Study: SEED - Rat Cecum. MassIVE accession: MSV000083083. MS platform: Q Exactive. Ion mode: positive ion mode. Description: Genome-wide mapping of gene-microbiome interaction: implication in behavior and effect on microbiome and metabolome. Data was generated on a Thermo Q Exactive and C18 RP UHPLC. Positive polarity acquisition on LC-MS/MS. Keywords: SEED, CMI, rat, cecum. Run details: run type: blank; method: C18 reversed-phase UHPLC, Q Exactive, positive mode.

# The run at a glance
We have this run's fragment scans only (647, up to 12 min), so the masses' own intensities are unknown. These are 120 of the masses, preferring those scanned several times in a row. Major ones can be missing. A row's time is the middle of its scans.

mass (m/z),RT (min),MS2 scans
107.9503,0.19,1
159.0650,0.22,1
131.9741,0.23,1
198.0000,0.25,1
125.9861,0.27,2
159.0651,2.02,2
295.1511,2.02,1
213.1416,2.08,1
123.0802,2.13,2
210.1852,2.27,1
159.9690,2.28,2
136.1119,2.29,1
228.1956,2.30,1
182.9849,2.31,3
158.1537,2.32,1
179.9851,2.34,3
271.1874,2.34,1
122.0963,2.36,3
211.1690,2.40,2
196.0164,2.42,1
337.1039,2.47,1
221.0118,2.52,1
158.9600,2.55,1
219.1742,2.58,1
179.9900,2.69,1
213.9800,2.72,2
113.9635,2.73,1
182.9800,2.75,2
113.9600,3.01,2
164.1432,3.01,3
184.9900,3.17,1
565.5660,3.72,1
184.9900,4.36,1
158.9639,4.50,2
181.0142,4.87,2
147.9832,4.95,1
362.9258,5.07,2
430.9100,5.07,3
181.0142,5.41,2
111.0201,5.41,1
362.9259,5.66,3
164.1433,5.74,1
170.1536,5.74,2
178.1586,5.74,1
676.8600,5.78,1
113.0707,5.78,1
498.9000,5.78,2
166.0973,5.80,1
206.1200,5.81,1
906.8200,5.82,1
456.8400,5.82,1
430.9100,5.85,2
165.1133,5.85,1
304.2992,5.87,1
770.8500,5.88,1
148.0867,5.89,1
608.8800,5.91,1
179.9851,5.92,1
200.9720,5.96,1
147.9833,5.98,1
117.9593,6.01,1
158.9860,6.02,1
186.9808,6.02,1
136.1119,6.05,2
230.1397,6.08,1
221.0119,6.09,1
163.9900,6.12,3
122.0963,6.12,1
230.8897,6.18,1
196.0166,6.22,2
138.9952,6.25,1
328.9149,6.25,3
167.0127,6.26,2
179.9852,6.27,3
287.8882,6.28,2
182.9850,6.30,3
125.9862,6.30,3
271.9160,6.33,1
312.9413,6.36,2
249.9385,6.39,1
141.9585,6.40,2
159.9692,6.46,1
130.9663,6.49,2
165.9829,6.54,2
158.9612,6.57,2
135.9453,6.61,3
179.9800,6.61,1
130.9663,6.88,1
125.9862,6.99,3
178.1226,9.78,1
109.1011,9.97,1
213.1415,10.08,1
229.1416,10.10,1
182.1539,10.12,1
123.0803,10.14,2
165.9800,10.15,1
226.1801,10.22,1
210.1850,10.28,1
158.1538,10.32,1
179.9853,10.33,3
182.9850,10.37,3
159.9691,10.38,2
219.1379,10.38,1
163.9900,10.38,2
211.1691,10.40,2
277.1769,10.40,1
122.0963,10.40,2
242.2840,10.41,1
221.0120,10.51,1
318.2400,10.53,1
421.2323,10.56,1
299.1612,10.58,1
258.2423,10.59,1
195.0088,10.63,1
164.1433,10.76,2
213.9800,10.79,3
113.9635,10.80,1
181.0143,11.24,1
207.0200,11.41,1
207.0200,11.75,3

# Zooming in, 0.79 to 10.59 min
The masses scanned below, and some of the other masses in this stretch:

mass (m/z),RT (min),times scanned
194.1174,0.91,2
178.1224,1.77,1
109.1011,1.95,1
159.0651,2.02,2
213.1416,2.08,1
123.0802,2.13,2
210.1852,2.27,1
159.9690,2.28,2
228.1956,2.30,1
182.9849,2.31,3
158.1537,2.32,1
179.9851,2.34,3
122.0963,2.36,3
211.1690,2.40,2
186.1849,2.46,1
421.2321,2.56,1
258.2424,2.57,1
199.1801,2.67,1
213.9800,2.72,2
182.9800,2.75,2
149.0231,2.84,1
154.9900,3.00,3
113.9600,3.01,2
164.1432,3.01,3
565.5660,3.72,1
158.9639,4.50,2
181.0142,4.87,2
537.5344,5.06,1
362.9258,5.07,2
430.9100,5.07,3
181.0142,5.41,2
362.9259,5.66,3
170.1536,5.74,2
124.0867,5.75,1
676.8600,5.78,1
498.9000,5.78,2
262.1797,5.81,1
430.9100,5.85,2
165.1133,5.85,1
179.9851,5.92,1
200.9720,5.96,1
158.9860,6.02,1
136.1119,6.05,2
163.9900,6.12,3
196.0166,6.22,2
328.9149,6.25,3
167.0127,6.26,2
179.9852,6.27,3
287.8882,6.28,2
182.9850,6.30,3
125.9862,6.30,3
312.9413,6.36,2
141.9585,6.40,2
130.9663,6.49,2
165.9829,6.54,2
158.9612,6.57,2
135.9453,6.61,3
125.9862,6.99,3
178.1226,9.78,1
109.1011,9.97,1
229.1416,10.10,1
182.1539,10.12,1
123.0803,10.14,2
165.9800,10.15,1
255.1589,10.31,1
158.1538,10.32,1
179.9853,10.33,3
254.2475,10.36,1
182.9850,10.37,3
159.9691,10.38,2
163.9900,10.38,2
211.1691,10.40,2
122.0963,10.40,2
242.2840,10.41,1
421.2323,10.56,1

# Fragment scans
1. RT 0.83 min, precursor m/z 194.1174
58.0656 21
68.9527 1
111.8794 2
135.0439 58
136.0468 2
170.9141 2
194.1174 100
Ion formula C11H16NO2+; adduct and structure open. (p = 1.00).
Peak formulas, by exact mass: 58.0656: C3H8N+; 135.0439: C8H7O2+ (loss of C3H9N); 194.1174: precursor

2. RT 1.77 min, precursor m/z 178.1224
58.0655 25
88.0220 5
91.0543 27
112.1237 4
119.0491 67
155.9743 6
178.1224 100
Ion formula C11H16NO+; adduct and structure open. (p = 1.00). Likely class: Benzene and substituted derivatives.
Ranked candidates for C11H16NO [M]+: (3-formylphenyl)methyl-trimethylazanium, C[N+](C)(C)Cc1cccc(C=O)c1 (0.18); (2-formylphenyl)methyl-trimethylazanium, C[N+](C)(C)Cc1ccccc1C=O (0.18); trimethyl(phenacyl)azanium, C[N+](C)(C)CC(=O)c1ccccc1 (0.16); (4-formylphenyl)methyl-trimethylazanium, C[N+](C)(C)Cc1ccc(C=O)cc1 (0.04); something else (0.44)
Peak formulas, by exact mass: 58.0655: C3H8N+; 91.0543: C7H7+ (loss of C4H9NO); 119.0491: C8H7O+ (loss of C3H9N); 178.1224: precursor

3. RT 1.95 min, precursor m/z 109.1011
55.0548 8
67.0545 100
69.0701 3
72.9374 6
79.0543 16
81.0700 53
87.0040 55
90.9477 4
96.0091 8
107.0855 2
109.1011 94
Ion formula C8H13+; adduct and structure open. (p = 1.00).
Peak formulas, by exact mass: 55.0548: C4H7+ (loss of C4H6); 67.0545: C5H7+ (loss of C3H6); 79.0543: C6H7+ (loss of C2H6); 81.0700: C6H9+ (loss of C2H4); 109.1011: precursor

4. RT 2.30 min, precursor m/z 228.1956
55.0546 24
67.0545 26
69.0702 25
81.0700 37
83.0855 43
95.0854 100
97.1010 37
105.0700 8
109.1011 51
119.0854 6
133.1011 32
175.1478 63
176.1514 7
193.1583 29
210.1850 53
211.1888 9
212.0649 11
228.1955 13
Ion formula C13H26NO2+; adduct and structure open. (p = 1.00).
Peak formulas, by exact mass: 55.0546: C4H7+; 67.0545: C5H7+; 69.0702: C5H9+; 81.0700: C6H9+; 83.0855: C6H11+; 95.0854: C7H11+; 97.1010: C7H13+; 105.0700: C8H9+; 109.1011: C8H13+; 119.0854: C9H11+; 133.1011: C10H13+; 175.1478: C13H19+ (loss of 2 H2O + NH3); 193.1583: C13H21O+ (loss of H2O + NH3); 210.1850: C13H24NO+ (loss of H2O); 228.1955: precursor

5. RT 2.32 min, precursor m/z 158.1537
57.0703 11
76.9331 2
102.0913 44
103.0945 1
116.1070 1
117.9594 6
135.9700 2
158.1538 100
Likely formula C9H19NO ([M+H]+, ion C9H20NO+). (p = 0.97).
Peak formulas, by exact mass: 57.0703: C4H9+; 102.0913: C5H12NO+ (loss of C4H8); 158.1538: precursor

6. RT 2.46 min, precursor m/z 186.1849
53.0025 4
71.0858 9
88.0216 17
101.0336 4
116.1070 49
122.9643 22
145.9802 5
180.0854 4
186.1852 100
Likely formula C11H23NO ([M+H]+, ion C11H24NO+). (p = 0.94).
Ranked candidates for C11H23NO [M+H]+: CCC(C)CNC(=O)C(C)C(C)C (in silico) (0.12); N-[(2S)-2-methylbutyl]hexanamide, CCCCCC(=O)NCC(C)CC (0.08); 3-methyl-N-(2-methylbutyl)pentanamide, CCC(C)CNC(=O)CC(C)CC (0.08); N-pentylhexanamide, CCCCCNC(=O)CCCCC (0.07); something else (0.65)
Peak formulas, by exact mass: 71.0858: C5H11+; 116.1070: C6H14NO+ (loss of C5H10); 186.1852: precursor

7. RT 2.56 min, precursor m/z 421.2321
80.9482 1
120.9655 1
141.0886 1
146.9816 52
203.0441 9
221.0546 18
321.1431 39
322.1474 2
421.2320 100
Likely formula C18H39O7P ([M+Na]+, ion C18H39NaO7P+). (p = 1.00). Likely class: Organic phosphoric acids and derivatives.
Peak formulas, by exact mass: 146.9816: C2H5NaO4P+; 203.0441: C6H13NaO4P+; 221.0546: C6H15NaO5P+; 321.1431: C12H27NaO6P+; 421.2320: precursor

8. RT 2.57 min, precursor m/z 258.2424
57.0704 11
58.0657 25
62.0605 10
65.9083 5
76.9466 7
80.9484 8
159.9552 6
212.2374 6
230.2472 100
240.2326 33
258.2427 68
Likely formula C15H31NO2 ([M+H]+, ion C15H32NO2+). (p = 0.89).
Ranked candidates for C15H31NO2 [M+H]+: CCCCCCCCCCCCN(C=O)CCO (in silico) (0.20); something else (0.80)
Peak formulas, by exact mass: 57.0704: C4H9+; 58.0657: C3H8N+; 62.0605: C2H8NO+; 212.2374: C14H30N+ (loss of CH2O2); 230.2472: C14H32NO+ (loss of CO); 240.2326: C15H30NO+ (loss of H2O); 258.2427: precursor

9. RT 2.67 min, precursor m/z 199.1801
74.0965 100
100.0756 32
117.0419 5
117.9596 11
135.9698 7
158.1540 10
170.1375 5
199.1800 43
Likely formula C11H22N2O ([M+H]+, ion C11H23N2O+). (p = 0.99). Likely class: Organic carbonic acids and derivatives.
Ranked candidates for C11H22N2O [M+H]+: 3-cyclohexyl-1,1-diethylurea, CCN(CC)C(=O)NC1CCCCC1 (0.19); something else (0.81)
Peak formulas, by exact mass: 74.0965: C4H12N+; 100.0756: C5H10NO+ (loss of C6H13N); 158.1540: C9H20NO+ (loss of C2H3N); 199.1800: precursor

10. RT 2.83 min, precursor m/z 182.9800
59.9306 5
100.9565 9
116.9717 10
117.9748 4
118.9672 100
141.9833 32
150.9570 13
Reads as inorganic or metal-containing ion. (p = 0.80)

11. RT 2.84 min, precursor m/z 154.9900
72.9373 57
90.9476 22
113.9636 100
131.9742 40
Reads as inorganic or metal-containing ion. (p = 0.80)

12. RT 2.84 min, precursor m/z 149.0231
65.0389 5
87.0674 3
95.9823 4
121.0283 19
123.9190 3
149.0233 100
Ion formula C8H5O3+; adduct and structure open. (p = 1.00).
Peak formulas, by exact mass: 65.0389: C5H5+ (loss of C3O3); 121.0283: C7H5O2+ (loss of CO); 149.0233: precursor

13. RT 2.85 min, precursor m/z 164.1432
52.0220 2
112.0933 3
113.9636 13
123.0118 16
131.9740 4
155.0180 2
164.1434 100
Tentative composition C11H18N+. A better scan would help confirm this.

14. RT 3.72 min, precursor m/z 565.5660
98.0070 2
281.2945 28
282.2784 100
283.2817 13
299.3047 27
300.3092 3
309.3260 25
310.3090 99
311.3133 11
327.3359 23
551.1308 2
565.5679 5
Likely formula C36H72N2O2 ([M+H]+, ion C36H73N2O2+). (p = 0.99). Likely class: Fatty Acyls.
Ranked candidates for C36H72N2O2 [M+H]+: N-[2-(hexadecanoylamino)ethyl]octadecanamide, CCCCCCCCCCCCCCCCCC(=O)NCCNC(=O)CCCCCCCCCCCCCCC (0.56); something else (0.44)
Peak formulas, by exact mass: 281.2945: C18H37N2+; 282.2784: C18H36NO+; 299.3047: C18H39N2O+; 309.3260: C20H41N2+; 310.3090: C20H40NO+; 327.3359: C20H43N2O+; 565.5679: precursor

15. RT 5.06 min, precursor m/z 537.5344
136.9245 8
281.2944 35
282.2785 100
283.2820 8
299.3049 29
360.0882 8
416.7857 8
Likely formula C34H68N2O2 ([M+H]+, ion C34H69N2O2+). (p = 0.99). Likely class: Fatty Acyls.
Ranked candidates for C34H68N2O2 [M+H]+: N-[2-(hexadecanoylamino)ethyl]hexadecanamide, CCCCCCCCCCCCCCCC(=O)NCCNC(=O)CCCCCCCCCCCCCCC (0.57); something else (0.43)
Peak formulas, by exact mass: 281.2944: C18H37N2+; 282.2785: C18H36NO+; 299.3049: C18H39N2O+

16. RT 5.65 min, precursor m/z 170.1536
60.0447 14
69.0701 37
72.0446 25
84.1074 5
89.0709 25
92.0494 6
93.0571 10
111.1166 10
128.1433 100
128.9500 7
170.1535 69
Ion formula C10H20NO+; adduct and structure open. (p = 1.00).
Peak formulas, by exact mass: 60.0447: C2H6NO+; 69.0701: C5H9+; 72.0446: C3H6NO+ (loss of C7H14); 111.1166: C8H15+ (loss of C2H5NO); 128.1433: C8H18N+ (loss of C2H2O); 170.1535: precursor

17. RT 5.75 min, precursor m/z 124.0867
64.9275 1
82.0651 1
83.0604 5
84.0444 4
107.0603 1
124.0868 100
Ion formula C6H10N3+; adduct and structure open. (p = 1.00). Likely class: Diazines.
Peak formulas, by exact mass: 82.0651: C5H8N+ (loss of CH2N2); 83.0604: C4H7N2+ (loss of C2H3N); 107.0603: C6H7N2+ (loss of NH3); 124.0868: precursor

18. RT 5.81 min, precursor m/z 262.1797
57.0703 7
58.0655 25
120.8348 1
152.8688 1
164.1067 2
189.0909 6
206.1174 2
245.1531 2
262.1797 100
Ion formula C16H24NO2+; adduct and structure open. (p = 1.00).
Peak formulas, by exact mass: 57.0703: C4H9+; 58.0655: C3H8N+; 164.1067: C10H14NO+ (loss of C6H10O); 189.0909: C12H13O2+ (loss of C4H11N); 206.1174: C12H16NO2+ (loss of C4H8); 245.1531: C16H21O2+ (loss of NH3); 262.1797: precursor

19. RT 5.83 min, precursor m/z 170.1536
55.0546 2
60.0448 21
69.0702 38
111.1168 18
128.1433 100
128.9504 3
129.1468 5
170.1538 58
Ion formula C10H20NO+; adduct and structure open. (p = 1.00).
Peak formulas, by exact mass: 60.0448: C2H6NO+; 69.0702: C5H9+; 111.1168: C8H15+ (loss of C2H5NO); 128.1433: C8H18N+ (loss of C2H2O); 170.1538: precursor

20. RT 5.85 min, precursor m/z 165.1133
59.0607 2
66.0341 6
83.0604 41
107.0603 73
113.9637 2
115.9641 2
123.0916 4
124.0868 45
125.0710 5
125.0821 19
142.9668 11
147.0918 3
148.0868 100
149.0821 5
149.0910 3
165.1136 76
Ion formula C8H13N4+; adduct and structure open. (p = 1.00).
Peak formulas, by exact mass: 66.0341: C4H4N+ (loss of C4H9N3); 83.0604: C4H7N2+ (loss of C4H6N2); 107.0603: C6H7N2+ (loss of C2H6N2); 124.0868: C6H10N3+ (loss of C2H3N); 125.0821: C5H9N4+ (loss of C3H4); 148.0868: C8H10N3+ (loss of NH3); 149.0821: C7H9N4+ (loss of CH4); 165.1136: precursor

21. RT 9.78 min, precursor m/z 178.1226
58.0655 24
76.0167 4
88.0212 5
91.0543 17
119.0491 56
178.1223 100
Ion formula C11H16NO+; adduct and structure open. (p = 1.00). Likely class: Benzene and substituted derivatives.
Ranked candidates for C11H16NO [M]+: (3-formylphenyl)methyl-trimethylazanium, C[N+](C)(C)Cc1cccc(C=O)c1 (0.18); (2-formylphenyl)methyl-trimethylazanium, C[N+](C)(C)Cc1ccccc1C=O (0.18); trimethyl(phenacyl)azanium, C[N+](C)(C)CC(=O)c1ccccc1 (0.16); (4-formylphenyl)methyl-trimethylazanium, C[N+](C)(C)Cc1ccc(C=O)cc1 (0.04); something else (0.44)
Peak formulas, by exact mass: 58.0655: C3H8N+; 91.0543: C7H7+ (loss of C4H9NO); 119.0491: C8H7O+ (loss of C3H9N); 178.1223: precursor

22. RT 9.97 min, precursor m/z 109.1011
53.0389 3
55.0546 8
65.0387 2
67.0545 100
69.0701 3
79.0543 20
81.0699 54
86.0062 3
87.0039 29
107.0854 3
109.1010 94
Ion formula C8H13+; adduct and structure open. (p = 1.00).
Peak formulas, by exact mass: 55.0546: C4H7+ (loss of C4H6); 67.0545: C5H7+ (loss of C3H6); 79.0543: C6H7+ (loss of C2H6); 81.0699: C6H9+ (loss of C2H4); 109.1010: precursor

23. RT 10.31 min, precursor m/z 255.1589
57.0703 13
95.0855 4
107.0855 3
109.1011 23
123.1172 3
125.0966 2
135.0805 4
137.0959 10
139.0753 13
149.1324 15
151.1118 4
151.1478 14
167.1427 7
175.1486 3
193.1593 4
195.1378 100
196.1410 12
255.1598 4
Likely formula C14H22O4 ([M+H]+, ion C14H23O4+). (p = 0.90).
Peak formulas, by exact mass: 57.0703: C4H9+; 95.0855: C7H11+; 109.1011: C8H13+; 137.0959: C9H13O+; 139.0753: C8H11O2+; 149.1324: C11H17+; 151.1118: C10H15O+; 151.1478: C11H19+; 167.1427: C11H19O+ (loss of C3H4O3); 193.1593: C13H21O+ (loss of CH2O3); 195.1378: C12H19O2+ (loss of C2H4O2); 255.1598: precursor

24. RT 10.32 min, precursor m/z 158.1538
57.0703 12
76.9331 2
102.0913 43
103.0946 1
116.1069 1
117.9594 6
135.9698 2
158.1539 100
Likely formula C9H19NO ([M+H]+, ion C9H20NO+). (p = 0.97).
Peak formulas, by exact mass: 57.0703: C4H9+; 102.0913: C5H12NO+ (loss of C4H8); 158.1539: precursor

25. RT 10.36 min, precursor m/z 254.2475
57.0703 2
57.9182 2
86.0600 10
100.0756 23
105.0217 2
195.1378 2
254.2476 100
Ion formula C16H32NO+; adduct and structure open. (p = 0.99).
Peak formulas, by exact mass: 57.0703: C4H9+; 86.0600: C4H8NO+; 100.0756: C5H10NO+; 254.2476: precursor

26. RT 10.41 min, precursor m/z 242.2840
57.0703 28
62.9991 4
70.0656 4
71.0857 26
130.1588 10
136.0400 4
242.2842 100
Ion formula C16H36N+; adduct and structure open. (p = 1.00). Likely class: Organonitrogen compounds.
Peak formulas, by exact mass: 57.0703: C4H9+; 71.0857: C5H11+; 130.1588: C8H20N+; 242.2842: precursor

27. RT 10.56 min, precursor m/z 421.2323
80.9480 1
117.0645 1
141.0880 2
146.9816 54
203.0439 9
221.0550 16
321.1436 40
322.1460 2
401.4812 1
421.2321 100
Likely formula C18H39O7P ([M+Na]+, ion C18H39NaO7P+). (p = 1.00). Likely class: Organic phosphoric acids and derivatives.
Ranked candidates for C18H39O7P [M+Na]+: Tri(butoxyethyl)phosphate, CCCCOCCOP(=O)(OCCOCCCC)OCCOCCCC (0.10); something else (0.90)
Peak formulas, by exact mass: 141.0880: C6H14NaO2+; 146.9816: C2H5NaO4P+; 203.0439: C6H13NaO4P+; 221.0550: C6H15NaO5P+; 321.1436: C12H27NaO6P+; 421.2321: precursor

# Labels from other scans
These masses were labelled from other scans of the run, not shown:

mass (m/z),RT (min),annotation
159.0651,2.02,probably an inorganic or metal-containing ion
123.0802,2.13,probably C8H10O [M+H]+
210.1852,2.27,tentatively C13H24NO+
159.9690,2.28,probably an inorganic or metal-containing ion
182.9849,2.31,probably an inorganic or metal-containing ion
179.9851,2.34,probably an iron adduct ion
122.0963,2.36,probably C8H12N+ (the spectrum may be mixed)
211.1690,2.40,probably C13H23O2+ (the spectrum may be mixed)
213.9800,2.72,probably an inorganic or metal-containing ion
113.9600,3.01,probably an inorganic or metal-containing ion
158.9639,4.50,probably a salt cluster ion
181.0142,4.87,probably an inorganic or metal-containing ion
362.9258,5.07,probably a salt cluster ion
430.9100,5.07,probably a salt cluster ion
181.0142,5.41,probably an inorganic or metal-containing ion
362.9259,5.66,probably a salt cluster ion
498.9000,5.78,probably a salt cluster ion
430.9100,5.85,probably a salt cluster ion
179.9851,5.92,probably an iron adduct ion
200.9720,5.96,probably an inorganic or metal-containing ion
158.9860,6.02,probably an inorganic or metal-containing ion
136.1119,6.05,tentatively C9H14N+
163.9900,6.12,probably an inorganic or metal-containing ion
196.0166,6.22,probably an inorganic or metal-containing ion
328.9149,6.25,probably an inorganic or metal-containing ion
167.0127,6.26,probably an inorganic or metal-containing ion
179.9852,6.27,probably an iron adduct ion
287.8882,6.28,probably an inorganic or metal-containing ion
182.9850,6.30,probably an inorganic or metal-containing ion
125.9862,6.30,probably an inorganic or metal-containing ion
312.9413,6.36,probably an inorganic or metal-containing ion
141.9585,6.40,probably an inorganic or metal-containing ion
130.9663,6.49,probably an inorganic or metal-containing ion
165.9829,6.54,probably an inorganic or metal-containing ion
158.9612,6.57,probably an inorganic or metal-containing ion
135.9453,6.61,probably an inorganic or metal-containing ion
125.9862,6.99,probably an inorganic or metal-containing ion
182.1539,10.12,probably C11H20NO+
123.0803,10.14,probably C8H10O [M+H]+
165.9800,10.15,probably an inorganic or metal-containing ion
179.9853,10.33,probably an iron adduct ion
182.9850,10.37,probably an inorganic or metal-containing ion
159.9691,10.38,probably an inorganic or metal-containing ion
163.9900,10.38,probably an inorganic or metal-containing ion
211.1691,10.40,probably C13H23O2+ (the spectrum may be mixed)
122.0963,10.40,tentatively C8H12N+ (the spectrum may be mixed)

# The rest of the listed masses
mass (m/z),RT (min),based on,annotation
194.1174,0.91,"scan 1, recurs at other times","C11H16NO2+ (perhaps background, or a peak's tail)"
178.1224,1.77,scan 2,C11H16NO+
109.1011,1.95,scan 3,C8H13+
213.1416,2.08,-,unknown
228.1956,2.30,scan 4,C13H26NO2+
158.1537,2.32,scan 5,probably C9H19NO [M+H]+
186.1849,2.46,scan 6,probably C11H23NO [M+H]+
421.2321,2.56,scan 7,probably C18H39O7P [M+Na]+
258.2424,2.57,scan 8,probably C15H31NO2 [M+H]+
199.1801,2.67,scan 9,probably C11H22N2O [M+H]+
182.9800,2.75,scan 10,probably an inorganic or metal-containing ion
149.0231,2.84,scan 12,C8H5O3+
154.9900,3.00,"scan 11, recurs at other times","probably an inorganic or metal-containing ion (perhaps background, or a peak's tail)"
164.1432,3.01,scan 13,tentatively C11H18N+
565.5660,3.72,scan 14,probably C36H72N2O2 [M+H]+
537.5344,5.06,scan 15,probably C34H68N2O2 [M+H]+
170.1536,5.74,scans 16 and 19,C10H20NO+
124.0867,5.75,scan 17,C6H10N3+
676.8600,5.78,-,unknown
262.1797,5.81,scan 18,C16H24NO2+
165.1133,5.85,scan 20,C8H13N4+
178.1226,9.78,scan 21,C11H16NO+
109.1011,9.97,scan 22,C8H13+
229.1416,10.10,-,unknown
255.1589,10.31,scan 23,probably C14H22O4 [M+H]+
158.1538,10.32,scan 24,probably C9H19NO [M+H]+
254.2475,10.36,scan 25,C16H32NO+
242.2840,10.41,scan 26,C16H36N+
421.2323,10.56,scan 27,probably C18H39O7P [M+Na]+